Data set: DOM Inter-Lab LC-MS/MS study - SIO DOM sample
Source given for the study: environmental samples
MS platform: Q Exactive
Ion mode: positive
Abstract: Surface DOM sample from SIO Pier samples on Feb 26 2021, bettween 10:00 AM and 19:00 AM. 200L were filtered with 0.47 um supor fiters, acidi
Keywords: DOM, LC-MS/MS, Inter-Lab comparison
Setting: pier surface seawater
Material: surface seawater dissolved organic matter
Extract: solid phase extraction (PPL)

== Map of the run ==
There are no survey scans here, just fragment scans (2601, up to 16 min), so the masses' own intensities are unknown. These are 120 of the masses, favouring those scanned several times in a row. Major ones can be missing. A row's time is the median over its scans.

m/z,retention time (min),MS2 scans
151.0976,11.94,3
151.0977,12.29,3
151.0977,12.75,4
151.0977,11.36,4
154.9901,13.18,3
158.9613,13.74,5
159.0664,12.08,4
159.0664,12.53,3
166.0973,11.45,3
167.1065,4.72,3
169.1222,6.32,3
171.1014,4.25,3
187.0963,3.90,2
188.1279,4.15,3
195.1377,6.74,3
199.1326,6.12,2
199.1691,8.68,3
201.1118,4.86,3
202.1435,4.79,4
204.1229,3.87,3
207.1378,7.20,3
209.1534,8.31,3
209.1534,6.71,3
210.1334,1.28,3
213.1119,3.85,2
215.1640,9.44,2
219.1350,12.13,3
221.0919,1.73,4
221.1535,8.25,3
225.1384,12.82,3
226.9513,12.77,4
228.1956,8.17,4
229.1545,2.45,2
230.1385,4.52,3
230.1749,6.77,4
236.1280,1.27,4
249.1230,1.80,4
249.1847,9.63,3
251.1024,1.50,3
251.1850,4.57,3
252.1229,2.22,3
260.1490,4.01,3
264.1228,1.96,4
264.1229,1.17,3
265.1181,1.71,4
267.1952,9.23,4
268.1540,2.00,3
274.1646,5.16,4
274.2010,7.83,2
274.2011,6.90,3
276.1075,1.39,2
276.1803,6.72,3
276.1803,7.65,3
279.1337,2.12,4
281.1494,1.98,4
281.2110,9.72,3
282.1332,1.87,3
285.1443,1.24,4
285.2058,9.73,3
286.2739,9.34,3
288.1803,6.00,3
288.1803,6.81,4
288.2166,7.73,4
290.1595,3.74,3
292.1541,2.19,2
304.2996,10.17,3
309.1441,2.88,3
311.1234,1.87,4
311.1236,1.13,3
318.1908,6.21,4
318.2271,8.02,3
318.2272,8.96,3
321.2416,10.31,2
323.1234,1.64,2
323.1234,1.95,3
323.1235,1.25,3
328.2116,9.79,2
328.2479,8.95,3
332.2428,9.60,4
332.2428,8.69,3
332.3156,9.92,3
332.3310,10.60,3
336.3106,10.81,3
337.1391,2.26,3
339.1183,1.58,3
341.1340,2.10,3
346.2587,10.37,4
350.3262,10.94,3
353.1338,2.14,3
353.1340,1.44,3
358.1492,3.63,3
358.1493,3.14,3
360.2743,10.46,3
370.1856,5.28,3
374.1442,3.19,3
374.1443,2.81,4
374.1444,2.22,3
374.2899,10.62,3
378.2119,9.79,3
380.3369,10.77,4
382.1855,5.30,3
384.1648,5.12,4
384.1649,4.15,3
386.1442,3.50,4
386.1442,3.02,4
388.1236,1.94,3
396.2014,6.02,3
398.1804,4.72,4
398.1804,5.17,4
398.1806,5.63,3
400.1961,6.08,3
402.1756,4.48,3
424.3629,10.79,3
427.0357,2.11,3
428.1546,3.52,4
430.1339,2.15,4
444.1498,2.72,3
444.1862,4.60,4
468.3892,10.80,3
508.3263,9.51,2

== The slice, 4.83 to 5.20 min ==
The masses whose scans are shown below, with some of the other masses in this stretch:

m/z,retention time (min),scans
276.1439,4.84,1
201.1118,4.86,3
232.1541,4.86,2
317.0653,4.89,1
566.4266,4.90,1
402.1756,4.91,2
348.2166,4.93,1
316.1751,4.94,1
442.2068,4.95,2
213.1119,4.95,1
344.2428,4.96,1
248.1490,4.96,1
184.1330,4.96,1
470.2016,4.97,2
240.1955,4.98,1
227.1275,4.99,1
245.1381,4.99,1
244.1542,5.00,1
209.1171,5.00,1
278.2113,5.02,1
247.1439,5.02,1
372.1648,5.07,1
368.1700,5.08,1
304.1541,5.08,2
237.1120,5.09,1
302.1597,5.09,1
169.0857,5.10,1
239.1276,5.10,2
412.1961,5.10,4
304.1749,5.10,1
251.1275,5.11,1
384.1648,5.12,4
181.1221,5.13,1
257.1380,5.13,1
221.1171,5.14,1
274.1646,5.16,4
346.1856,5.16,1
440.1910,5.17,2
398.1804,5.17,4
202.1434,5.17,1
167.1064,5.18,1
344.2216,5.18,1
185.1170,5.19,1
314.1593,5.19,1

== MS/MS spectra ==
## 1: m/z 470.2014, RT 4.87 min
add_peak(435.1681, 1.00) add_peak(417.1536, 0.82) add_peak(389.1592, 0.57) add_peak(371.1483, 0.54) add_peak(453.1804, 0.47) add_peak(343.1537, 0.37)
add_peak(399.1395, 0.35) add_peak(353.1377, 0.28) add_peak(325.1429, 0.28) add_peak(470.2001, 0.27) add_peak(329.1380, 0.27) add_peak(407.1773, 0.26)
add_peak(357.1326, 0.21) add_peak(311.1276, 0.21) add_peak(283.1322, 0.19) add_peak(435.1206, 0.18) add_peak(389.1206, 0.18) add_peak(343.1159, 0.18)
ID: Fragments: 417.1536 C22H25O8+, 389.1592 C21H25O7+, 371.1483 C21H23O6+, 353.1377 C21H21O5+, 343.1537 C20H23O5+, 325.1429 C20H21O4+. Ion formula C22H32NO10+; adduct and structure open. (p = 0.99)

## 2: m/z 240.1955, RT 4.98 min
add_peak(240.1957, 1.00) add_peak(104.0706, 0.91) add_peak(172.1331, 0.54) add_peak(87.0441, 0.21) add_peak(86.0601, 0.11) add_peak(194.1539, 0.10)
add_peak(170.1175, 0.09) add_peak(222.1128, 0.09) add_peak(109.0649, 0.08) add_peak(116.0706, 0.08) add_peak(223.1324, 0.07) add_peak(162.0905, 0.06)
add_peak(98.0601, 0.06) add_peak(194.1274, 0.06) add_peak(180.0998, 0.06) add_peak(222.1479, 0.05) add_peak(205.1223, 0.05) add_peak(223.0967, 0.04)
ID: Neutral losses: C2H6O to 194.1539, C5H8 to 172.1331. Assigned product ions: 194.1539 C12H20NO+, 172.1331 C9H18NO2+, 170.1175 C9H16NO2+, 104.0706 C4H10NO2+, 87.0441 C4H7O2+, 86.0601 C4H8NO+. Ion C14H26NO2+, likely [M+H]+ of C14H25NO2; structure open. (p = 0.89).
Ranked candidates for C14H25NO2 [M+H]+:
CC(C)=CCN(CC=C(C)C)CCCC(=O)O (in silico), p=0.11
none of these, p=0.89

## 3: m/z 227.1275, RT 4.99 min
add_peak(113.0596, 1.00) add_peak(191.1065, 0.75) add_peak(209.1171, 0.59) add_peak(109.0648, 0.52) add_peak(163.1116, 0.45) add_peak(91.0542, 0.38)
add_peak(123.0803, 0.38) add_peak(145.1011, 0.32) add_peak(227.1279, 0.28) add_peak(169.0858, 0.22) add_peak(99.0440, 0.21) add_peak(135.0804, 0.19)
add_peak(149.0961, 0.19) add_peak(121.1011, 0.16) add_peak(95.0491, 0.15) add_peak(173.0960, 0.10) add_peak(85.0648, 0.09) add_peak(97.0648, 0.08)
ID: Ion formula C12H19O4+; adduct and structure open. (p = 1.00)

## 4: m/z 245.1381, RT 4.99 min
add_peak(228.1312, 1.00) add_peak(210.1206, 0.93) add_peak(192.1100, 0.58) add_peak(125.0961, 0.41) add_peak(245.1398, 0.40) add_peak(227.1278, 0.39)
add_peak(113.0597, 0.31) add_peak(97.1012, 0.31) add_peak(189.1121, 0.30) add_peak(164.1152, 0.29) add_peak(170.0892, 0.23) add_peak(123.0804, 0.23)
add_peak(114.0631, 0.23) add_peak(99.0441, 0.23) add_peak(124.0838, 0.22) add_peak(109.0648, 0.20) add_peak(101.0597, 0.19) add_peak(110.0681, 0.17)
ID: Neutral losses: H2O to 227.1278. Ion formula C12H21O5+; adduct and structure open. This ion alone may not settle the call. Some main peaks are unassigned, so the spectrum may be mixed.

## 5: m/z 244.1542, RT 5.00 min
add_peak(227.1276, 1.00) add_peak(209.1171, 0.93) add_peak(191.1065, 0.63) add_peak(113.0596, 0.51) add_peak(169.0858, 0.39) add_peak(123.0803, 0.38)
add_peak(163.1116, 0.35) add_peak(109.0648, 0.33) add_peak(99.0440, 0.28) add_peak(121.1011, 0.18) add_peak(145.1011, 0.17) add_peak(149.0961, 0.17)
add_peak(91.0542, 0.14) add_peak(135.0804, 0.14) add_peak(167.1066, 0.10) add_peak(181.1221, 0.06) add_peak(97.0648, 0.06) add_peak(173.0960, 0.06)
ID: Ion formula C12H22NO4+; adduct and structure open. May be an in-source fragment. (p = 1.00)

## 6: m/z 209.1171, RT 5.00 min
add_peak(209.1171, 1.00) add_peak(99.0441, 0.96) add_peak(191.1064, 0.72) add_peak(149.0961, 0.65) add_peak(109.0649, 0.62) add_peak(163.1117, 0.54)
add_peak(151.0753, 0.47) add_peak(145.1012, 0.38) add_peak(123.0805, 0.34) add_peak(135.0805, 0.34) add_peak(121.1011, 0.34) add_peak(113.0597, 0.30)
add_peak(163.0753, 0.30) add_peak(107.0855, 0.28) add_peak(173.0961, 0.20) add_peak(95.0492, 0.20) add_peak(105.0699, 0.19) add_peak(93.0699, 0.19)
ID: Ion formula C12H17O3+; adduct and structure open. (p = 1.00)

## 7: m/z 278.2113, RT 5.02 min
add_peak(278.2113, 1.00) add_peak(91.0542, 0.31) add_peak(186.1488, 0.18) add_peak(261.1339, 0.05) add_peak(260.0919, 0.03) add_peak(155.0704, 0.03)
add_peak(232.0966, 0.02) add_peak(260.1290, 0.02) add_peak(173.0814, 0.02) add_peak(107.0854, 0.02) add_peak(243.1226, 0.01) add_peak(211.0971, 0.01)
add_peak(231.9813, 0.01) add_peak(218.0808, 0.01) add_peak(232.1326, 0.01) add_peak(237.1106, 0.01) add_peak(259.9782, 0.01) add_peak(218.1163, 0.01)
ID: Ion formula C17H28NO2+; adduct and structure open. (p = 0.99).
Ranked candidates:
C[N+](C)(CCCCCCCC(=O)O)Cc1ccccc1 as [M]+ (in silico), p=0.11
10-(benzylamino)decanoic acid, O=C(O)CCCCCCCCCNCc1ccccc1 as [M+H]+, p=0.05
none of these, p=0.84

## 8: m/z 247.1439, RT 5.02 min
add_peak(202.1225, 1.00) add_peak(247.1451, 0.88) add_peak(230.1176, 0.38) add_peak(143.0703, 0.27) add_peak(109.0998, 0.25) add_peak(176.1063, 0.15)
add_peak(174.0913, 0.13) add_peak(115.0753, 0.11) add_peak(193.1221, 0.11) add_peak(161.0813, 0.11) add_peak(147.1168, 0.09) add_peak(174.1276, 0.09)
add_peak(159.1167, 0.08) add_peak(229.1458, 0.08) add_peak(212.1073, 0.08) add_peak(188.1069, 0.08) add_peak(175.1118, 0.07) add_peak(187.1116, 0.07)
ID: Neutral losses: NH3 to 230.1176, CH3NO to 202.1225. Fragments: 230.1176 C14H16NO2+, 202.1225 C13H16NO+, 176.1063 C11H14NO+, 174.0913 C11H12NO+. Tentative composition C14H19N2O2+. (p = 0.81)

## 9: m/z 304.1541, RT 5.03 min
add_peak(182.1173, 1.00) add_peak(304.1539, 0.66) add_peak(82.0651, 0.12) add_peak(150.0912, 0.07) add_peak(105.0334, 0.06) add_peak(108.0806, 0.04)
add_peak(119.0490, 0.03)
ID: Assigned product ions: 182.1173 C10H16NO2+, 150.0912 C9H12NO+, 119.0490 C8H7O+, 108.0806 C7H10N+, 105.0334 C7H5O+, 82.0651 C5H8N+. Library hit: Cocaine; C17H21NO4; [M+H]+; COC(=O)C1C(OC(=O)c2ccccc2)CC2CCC1N2C.

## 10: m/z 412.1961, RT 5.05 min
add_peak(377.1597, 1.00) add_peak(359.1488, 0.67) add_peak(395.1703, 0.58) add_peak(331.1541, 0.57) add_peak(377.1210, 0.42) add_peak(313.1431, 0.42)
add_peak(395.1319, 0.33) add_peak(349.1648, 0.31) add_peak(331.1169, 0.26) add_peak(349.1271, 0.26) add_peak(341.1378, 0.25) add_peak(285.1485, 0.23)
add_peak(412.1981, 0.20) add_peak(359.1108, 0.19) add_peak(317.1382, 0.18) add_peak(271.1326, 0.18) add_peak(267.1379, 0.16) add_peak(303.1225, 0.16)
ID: Ion C20H30NO8+, likely [M+NH4]+ of C20H26O8; structure open. (p = 0.96)

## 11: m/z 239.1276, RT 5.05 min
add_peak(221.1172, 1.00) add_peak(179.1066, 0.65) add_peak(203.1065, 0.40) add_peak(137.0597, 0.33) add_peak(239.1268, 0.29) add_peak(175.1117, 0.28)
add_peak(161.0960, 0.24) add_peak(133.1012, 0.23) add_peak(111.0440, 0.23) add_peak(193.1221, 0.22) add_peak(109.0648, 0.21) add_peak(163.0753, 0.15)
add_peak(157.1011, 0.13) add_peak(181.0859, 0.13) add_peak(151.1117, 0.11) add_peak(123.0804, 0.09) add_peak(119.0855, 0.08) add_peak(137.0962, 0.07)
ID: Level 3: related to the [M+H-H2O]+ ion of artemisinin, CC1CCC2C(C)C(=O)OC3OC4(C)CCC1C32OO4, with -C2H2 (-26.0157 Da). Ion formula C13H19O4+. The scaffold is a hypothesis.

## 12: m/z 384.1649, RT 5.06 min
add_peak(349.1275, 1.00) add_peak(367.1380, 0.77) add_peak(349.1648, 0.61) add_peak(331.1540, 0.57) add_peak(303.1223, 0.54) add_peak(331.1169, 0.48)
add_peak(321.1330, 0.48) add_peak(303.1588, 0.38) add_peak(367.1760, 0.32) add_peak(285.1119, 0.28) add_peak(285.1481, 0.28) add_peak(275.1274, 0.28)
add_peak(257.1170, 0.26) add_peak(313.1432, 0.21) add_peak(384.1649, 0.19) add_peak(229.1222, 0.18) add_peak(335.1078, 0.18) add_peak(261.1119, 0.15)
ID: Peaks explained: 367.1380 C18H23O8+, 349.1275 C18H21O7+, 303.1223 C17H19O5+. Ion C18H26NO8+, likely [M+NH4]+ of C18H22O8; structure open. (p = 0.97)

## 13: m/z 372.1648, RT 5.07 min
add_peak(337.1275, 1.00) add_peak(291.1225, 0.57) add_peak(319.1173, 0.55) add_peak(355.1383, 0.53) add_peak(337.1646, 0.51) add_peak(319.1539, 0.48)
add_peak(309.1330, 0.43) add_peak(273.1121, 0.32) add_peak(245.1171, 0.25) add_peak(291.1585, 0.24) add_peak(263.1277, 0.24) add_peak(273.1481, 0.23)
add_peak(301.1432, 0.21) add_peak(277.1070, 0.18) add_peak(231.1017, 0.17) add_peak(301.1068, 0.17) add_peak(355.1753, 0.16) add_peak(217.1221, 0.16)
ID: Ion C17H26NO8+, likely [M+NH4]+ of C17H22O8; structure open. (p = 0.96)

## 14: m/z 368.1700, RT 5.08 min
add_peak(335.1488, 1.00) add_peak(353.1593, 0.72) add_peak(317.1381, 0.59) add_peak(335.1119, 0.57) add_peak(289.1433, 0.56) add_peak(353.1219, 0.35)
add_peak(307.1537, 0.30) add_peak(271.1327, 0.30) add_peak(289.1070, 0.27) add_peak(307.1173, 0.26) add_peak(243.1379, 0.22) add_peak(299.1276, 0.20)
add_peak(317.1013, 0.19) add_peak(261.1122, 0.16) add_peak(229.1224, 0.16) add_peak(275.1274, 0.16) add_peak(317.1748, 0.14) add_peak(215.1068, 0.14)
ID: Tentative composition C18H26NO7+.

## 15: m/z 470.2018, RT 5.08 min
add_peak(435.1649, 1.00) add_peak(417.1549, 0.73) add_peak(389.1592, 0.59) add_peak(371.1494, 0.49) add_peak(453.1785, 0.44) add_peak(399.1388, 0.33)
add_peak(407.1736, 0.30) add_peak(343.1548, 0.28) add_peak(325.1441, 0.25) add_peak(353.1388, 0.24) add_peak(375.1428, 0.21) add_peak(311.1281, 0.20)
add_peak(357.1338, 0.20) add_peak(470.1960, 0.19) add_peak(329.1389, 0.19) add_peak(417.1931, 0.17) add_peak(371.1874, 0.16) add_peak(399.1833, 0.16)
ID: Fragments: 435.1649 C22H27O9+, 417.1549 C22H25O8+. Ion C22H32NO10+, likely [M+NH4]+ of C22H28O10; structure open. (p = 0.95)

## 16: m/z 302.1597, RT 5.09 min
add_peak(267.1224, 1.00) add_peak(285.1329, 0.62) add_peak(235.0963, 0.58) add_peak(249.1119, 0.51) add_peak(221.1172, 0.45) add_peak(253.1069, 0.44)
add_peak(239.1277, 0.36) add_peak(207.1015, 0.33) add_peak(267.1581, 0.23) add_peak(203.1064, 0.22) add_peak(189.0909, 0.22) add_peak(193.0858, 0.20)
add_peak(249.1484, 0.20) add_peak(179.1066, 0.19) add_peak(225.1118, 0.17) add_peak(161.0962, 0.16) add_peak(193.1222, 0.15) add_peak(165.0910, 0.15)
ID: Ion C14H24NO6+, likely [M+NH4]+ of C14H20O6; structure open. (p = 0.95)

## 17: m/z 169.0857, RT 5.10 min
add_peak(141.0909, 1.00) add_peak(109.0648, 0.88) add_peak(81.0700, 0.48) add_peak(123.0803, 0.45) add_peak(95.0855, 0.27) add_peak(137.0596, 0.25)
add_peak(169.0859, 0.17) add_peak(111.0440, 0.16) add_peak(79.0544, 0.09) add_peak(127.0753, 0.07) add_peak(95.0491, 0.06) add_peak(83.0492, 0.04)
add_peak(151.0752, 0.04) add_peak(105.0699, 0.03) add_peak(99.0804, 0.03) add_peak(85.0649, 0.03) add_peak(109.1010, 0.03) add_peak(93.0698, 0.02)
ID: Fragments: 141.0909 C8H13O2+, 109.0648 C7H9O+, 95.0855 C7H11+, 81.0700 C6H9+. Ion formula C9H13O3+; adduct and structure open. (p = 1.00)

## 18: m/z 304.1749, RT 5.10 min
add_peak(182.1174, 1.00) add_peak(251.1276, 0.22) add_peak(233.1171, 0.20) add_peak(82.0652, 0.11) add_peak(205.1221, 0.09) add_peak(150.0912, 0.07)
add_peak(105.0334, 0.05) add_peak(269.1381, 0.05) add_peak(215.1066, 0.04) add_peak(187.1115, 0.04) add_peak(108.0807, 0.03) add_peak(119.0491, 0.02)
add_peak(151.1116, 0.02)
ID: Fragments: 251.1276 C14H19O4+, 233.1171 C14H17O3+, 205.1221 C13H17O2+, 182.1174 C10H16NO2+, 150.0912 C9H12NO+, 105.0334 C7H5O+. Ion formula C14H26NO6+; adduct and structure open. (p = 1.00)

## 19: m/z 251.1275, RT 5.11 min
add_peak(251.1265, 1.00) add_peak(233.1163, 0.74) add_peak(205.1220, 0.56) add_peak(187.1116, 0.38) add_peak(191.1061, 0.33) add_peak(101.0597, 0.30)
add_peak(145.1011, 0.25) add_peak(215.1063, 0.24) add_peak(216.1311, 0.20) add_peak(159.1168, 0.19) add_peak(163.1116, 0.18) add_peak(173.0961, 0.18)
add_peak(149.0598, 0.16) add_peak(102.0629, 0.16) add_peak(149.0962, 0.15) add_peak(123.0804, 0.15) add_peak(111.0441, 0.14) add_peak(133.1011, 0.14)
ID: Ion formula C14H19O4+; adduct and structure open. (p = 1.00)

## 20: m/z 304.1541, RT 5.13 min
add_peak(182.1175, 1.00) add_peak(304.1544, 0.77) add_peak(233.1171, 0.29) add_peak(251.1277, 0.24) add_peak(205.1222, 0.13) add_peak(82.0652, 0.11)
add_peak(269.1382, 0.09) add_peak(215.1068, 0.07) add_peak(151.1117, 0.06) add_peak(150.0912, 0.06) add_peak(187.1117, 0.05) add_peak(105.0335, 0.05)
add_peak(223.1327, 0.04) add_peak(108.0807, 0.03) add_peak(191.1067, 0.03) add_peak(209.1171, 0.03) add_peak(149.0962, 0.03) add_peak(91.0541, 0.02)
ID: Fragment formulas: 251.1277 C14H19O4+, 233.1171 C14H17O3+, 182.1175 C10H16NO2+. [M+H]+ of C17H21NO4; probably Cocaine, COC(=O)C1C(OC(=O)c2ccccc2)CC2CCC1N2C or a near isomer. (p = 0.74).
Ranked candidates for C17H21NO4 [M+H]+:
Cocaine, COC(=O)C1C(OC(=O)c2ccccc2)CC2CCC1N2C, p=0.36
COC(=O)C1(OC(=O)c2ccccc2)CC2CCC(C1)N2C, p=0.05
none of these, p=0.59

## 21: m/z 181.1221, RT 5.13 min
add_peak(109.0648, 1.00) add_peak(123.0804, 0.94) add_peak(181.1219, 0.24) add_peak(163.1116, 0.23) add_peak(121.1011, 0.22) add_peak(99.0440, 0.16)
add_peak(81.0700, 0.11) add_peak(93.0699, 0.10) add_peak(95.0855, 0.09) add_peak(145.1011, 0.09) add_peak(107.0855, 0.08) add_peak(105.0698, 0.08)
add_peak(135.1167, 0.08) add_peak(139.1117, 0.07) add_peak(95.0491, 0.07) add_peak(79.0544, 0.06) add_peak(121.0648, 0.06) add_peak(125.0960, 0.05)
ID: Ion formula C11H17O2+; adduct and structure open. (p = 0.99)

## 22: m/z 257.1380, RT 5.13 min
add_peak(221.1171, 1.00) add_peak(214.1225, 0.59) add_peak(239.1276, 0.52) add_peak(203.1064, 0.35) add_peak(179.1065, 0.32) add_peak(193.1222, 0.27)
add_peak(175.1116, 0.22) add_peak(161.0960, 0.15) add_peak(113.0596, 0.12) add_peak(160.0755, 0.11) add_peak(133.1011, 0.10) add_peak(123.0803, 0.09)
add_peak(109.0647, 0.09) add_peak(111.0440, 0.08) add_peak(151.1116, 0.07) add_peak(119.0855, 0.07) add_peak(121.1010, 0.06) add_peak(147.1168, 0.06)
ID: Neutral losses: H2O to 239.1276, 2 H2O to 221.1171, 3 H2O to 203.1064, CH2O2 + H2O to 193.1222. Fragments: 239.1276 C13H19O4+, 221.1171 C13H17O3+, 203.1064 C13H15O2+, 179.1065 C11H15O2+. Ion C13H21O5+, likely [M+H]+ of C13H20O5; structure open. (p = 0.84)

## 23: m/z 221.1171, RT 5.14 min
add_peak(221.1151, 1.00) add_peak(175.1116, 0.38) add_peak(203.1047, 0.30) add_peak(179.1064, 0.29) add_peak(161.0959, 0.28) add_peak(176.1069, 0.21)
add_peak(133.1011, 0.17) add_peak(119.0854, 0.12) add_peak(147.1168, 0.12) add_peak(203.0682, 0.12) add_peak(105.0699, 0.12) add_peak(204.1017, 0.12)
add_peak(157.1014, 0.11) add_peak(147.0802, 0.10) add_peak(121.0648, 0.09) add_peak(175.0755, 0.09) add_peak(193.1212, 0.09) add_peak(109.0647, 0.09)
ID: Comes out with scan 22, and the two masses fit one molecule, C13H20O5, as [M+H]+ there and [M+H-2H2O]+ here. Going by this scan only: Neutral losses: C2H2O to 179.1064, CH2O2 to 175.1116, C2H4O2 to 161.0959, C2H2O3 to 147.1168. Fragments with one fitting formula: 157.1014 C12H13+, 147.1168 C11H15+, 133.1011 C10H13+, 119.0854 C9H11+, 105.0699 C8H9+.

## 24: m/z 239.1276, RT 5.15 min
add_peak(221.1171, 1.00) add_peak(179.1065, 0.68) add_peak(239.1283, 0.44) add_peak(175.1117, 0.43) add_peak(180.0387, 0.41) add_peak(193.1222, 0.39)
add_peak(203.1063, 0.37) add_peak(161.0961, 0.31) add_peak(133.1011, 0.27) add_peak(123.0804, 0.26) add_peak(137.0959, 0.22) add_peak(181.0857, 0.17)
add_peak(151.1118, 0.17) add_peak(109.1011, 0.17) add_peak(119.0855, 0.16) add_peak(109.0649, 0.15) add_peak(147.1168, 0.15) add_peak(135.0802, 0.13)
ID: Fragments: 221.1171 C13H17O3+, 179.1065 C11H15O2+. Level 3: related to the [M+H-H2O]+ ion of artemisinin, CC1CCC2C(C)C(=O)OC3OC4(C)CCC1C32OO4, with -C2H2 (-26.0157 Da). Ion formula C13H19O4+. The scaffold is a hypothesis.

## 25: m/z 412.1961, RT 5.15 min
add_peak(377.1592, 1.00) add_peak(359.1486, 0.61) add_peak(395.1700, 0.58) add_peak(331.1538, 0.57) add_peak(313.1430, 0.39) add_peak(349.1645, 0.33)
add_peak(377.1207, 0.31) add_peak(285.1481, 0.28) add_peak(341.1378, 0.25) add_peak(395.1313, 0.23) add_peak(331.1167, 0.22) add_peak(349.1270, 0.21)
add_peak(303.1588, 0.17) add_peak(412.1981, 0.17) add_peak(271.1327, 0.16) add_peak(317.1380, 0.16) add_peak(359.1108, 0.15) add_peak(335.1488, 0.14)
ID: Ion C20H30NO8+, likely [M+NH4]+ of C20H26O8; structure open. (p = 0.96)

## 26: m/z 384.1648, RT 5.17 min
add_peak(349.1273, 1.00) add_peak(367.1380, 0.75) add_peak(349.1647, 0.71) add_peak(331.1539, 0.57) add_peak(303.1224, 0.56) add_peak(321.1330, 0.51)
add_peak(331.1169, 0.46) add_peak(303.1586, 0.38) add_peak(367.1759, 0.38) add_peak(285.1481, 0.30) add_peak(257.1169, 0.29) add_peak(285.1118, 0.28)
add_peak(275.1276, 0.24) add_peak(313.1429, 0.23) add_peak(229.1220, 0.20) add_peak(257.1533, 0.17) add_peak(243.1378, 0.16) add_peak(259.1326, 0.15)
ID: Ion C18H26NO8+, likely [M+NH4]+ of C18H22O8; structure open. (p = 0.97)

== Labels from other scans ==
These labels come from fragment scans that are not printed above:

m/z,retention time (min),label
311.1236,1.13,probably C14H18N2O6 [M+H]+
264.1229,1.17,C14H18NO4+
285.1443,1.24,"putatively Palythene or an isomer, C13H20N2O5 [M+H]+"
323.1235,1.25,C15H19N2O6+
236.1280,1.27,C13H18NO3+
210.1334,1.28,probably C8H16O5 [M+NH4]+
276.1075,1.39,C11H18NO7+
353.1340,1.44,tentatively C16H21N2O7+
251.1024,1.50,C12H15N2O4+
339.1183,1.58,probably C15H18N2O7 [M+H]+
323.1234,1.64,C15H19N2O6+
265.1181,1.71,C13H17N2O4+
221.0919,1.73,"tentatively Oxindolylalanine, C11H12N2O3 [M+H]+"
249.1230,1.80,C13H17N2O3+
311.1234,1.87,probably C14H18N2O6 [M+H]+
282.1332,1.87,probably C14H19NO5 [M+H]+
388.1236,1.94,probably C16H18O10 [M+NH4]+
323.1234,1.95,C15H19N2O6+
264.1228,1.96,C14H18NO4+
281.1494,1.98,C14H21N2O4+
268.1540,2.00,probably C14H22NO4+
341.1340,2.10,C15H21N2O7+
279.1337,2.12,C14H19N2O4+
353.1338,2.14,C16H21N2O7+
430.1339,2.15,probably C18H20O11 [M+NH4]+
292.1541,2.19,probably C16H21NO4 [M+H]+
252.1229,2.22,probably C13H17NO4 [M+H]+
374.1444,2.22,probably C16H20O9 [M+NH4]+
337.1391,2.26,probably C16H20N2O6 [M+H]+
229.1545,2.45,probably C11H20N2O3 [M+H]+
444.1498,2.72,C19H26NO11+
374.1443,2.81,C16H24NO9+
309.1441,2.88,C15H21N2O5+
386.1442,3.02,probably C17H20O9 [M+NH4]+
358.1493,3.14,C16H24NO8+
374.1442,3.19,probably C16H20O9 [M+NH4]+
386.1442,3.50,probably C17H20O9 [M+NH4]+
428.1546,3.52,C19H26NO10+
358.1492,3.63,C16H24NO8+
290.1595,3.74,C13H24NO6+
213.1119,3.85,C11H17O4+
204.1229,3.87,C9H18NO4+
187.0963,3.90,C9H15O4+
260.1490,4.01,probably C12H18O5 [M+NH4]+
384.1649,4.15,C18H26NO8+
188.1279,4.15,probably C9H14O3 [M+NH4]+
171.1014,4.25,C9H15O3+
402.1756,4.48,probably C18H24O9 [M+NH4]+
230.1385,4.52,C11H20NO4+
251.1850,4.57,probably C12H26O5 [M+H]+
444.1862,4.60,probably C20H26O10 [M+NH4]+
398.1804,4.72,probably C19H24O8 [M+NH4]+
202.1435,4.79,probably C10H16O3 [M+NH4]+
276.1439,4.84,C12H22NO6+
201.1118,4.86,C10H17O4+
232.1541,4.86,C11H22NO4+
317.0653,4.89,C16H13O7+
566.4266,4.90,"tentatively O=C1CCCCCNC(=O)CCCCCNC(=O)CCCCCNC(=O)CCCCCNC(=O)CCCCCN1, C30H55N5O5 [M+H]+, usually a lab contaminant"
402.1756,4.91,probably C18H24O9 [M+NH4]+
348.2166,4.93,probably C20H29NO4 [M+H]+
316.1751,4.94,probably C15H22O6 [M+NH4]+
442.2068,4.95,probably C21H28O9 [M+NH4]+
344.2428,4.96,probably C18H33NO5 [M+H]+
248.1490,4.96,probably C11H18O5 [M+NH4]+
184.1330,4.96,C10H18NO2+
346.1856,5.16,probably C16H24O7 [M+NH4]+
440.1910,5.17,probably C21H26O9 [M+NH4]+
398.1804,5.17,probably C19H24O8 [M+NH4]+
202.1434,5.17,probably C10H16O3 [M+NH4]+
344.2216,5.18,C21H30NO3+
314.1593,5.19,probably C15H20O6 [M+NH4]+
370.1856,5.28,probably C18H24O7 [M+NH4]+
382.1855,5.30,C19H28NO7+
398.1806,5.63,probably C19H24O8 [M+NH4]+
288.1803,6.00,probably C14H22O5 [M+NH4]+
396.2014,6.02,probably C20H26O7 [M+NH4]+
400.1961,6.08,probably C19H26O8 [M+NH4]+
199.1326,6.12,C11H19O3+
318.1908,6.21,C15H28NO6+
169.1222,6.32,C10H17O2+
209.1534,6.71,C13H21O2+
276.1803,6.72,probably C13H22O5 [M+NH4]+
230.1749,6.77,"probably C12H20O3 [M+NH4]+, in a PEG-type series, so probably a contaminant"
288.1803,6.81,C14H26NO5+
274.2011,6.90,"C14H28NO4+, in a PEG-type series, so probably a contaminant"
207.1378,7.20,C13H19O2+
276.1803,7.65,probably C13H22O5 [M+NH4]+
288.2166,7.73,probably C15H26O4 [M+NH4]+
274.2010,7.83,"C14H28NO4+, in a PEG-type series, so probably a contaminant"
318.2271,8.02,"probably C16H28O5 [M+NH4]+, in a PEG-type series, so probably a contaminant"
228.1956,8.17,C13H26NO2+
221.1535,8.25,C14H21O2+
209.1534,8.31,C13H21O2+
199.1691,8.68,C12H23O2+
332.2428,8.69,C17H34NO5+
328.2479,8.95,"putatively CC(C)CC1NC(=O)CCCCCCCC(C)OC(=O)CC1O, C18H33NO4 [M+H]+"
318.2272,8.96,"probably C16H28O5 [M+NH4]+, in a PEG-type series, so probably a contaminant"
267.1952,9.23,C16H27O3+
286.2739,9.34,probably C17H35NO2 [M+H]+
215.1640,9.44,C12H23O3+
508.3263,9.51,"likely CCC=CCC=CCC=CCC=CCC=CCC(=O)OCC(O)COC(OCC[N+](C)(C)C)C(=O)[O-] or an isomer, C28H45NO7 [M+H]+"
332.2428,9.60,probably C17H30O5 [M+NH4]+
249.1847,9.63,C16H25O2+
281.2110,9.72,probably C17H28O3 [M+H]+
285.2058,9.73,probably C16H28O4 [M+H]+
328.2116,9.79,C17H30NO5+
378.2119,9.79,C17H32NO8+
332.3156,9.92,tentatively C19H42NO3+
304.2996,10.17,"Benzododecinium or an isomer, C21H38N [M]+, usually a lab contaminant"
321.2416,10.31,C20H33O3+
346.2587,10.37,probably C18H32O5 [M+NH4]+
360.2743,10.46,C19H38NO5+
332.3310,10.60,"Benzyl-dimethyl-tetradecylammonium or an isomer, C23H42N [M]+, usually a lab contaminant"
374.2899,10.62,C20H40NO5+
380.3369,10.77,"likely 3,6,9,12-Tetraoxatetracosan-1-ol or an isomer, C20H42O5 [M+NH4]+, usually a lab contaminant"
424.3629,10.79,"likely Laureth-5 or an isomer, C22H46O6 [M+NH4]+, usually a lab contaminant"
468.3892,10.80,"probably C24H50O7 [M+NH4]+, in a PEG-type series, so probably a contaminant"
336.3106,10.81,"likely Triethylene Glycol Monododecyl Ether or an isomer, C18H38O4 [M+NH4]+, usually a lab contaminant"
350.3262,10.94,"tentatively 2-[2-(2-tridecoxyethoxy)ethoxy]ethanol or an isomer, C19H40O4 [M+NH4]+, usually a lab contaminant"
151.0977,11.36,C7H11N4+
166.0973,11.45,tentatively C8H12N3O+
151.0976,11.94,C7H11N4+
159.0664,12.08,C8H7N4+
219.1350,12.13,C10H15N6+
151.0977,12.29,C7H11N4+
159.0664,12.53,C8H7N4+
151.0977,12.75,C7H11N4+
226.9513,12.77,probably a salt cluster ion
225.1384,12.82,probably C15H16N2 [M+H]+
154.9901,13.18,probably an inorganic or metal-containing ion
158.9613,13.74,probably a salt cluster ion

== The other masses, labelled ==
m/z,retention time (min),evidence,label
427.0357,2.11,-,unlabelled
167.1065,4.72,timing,probably [M+H-H2O]+ of the molecule that gives 202.1435 (C10H16O3)
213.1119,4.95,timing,probably [M+H-H2O]+ of the molecule that gives 248.1490 (C11H18O5)
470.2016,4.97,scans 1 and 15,probably C22H28O10 [M+NH4]+
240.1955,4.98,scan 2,probably C14H25NO2 [M+H]+
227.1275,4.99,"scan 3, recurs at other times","C12H19O4+ (perhaps background, or a peak's tail)"
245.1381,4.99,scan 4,probably C12H21O5+ (the spectrum may be mixed)
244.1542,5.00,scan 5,C12H22NO4+
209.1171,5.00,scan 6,C12H17O3+
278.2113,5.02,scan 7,C17H28NO2+
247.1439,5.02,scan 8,tentatively C14H19N2O2+
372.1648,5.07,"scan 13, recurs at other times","probably C17H22O8 [M+NH4]+ (perhaps background, or a peak's tail)"
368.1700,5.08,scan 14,tentatively C18H26NO7+
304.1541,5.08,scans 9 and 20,"putatively Cocaine, C17H21NO4 [M+H]+"
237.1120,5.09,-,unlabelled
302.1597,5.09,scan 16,probably C14H20O6 [M+NH4]+
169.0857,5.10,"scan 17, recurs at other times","C9H13O3+ (perhaps background, or a peak's tail)"
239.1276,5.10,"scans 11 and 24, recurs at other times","C13H19O4+ (perhaps background, or a peak's tail)"
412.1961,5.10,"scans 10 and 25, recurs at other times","probably C20H26O8 [M+NH4]+ (perhaps background, or a peak's tail)"
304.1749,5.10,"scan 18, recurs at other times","C14H26NO6+ (perhaps background, or a peak's tail)"
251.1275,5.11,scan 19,C14H19O4+
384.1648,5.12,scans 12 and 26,probably C18H22O8 [M+NH4]+
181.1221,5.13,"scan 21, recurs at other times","C11H17O2+ (perhaps background, or a peak's tail)"
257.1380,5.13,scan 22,probably C13H20O5 [M+H]+
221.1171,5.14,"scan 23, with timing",probably [M+H-2H2O]+ of the molecule that gives 257.1380 (C13H20O5)
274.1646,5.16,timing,probably [M+NH4]+ of the molecule that gives 257.1380 (C13H20O5)
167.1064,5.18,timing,probably [M+H-H2O]+ of the molecule that gives 202.1434 (C10H16O3)
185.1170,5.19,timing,probably [M+H]+ of the molecule that gives 202.1434 (C10H16O3)
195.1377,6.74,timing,"probably [M+H-H2O]+ of the molecule that gives 230.1749 (C12H20O3), in a PEG-type series, so probably a contaminant"

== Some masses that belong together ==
- At 4.79 min, 2 masses probably come from one molecule, C10H16O3: 202.1435 [M+NH4]+ and 167.1065 [M+H-H2O]+.
- At 4.96 min, 2 masses probably come from one molecule, C11H18O5: 248.1490 [M+NH4]+ and 213.1119 [M+H-H2O]+.
- At 5.13 min, 3 masses probably come from one molecule, C13H20O5: 257.1380 [M+H]+, 274.1646 [M+NH4]+ and 221.1171 [M+H-2H2O]+.
- At 5.17 min, 3 masses probably come from one molecule, C10H16O3: 202.1434 [M+NH4]+, 185.1170 [M+H]+ and 167.1064 [M+H-H2O]+.
- At 6.77 min, 2 masses probably come from one molecule, C12H20O3, in a PEG-type series, so probably a contaminant: 230.1749 [M+NH4]+ and 195.1377 [M+H-H2O]+.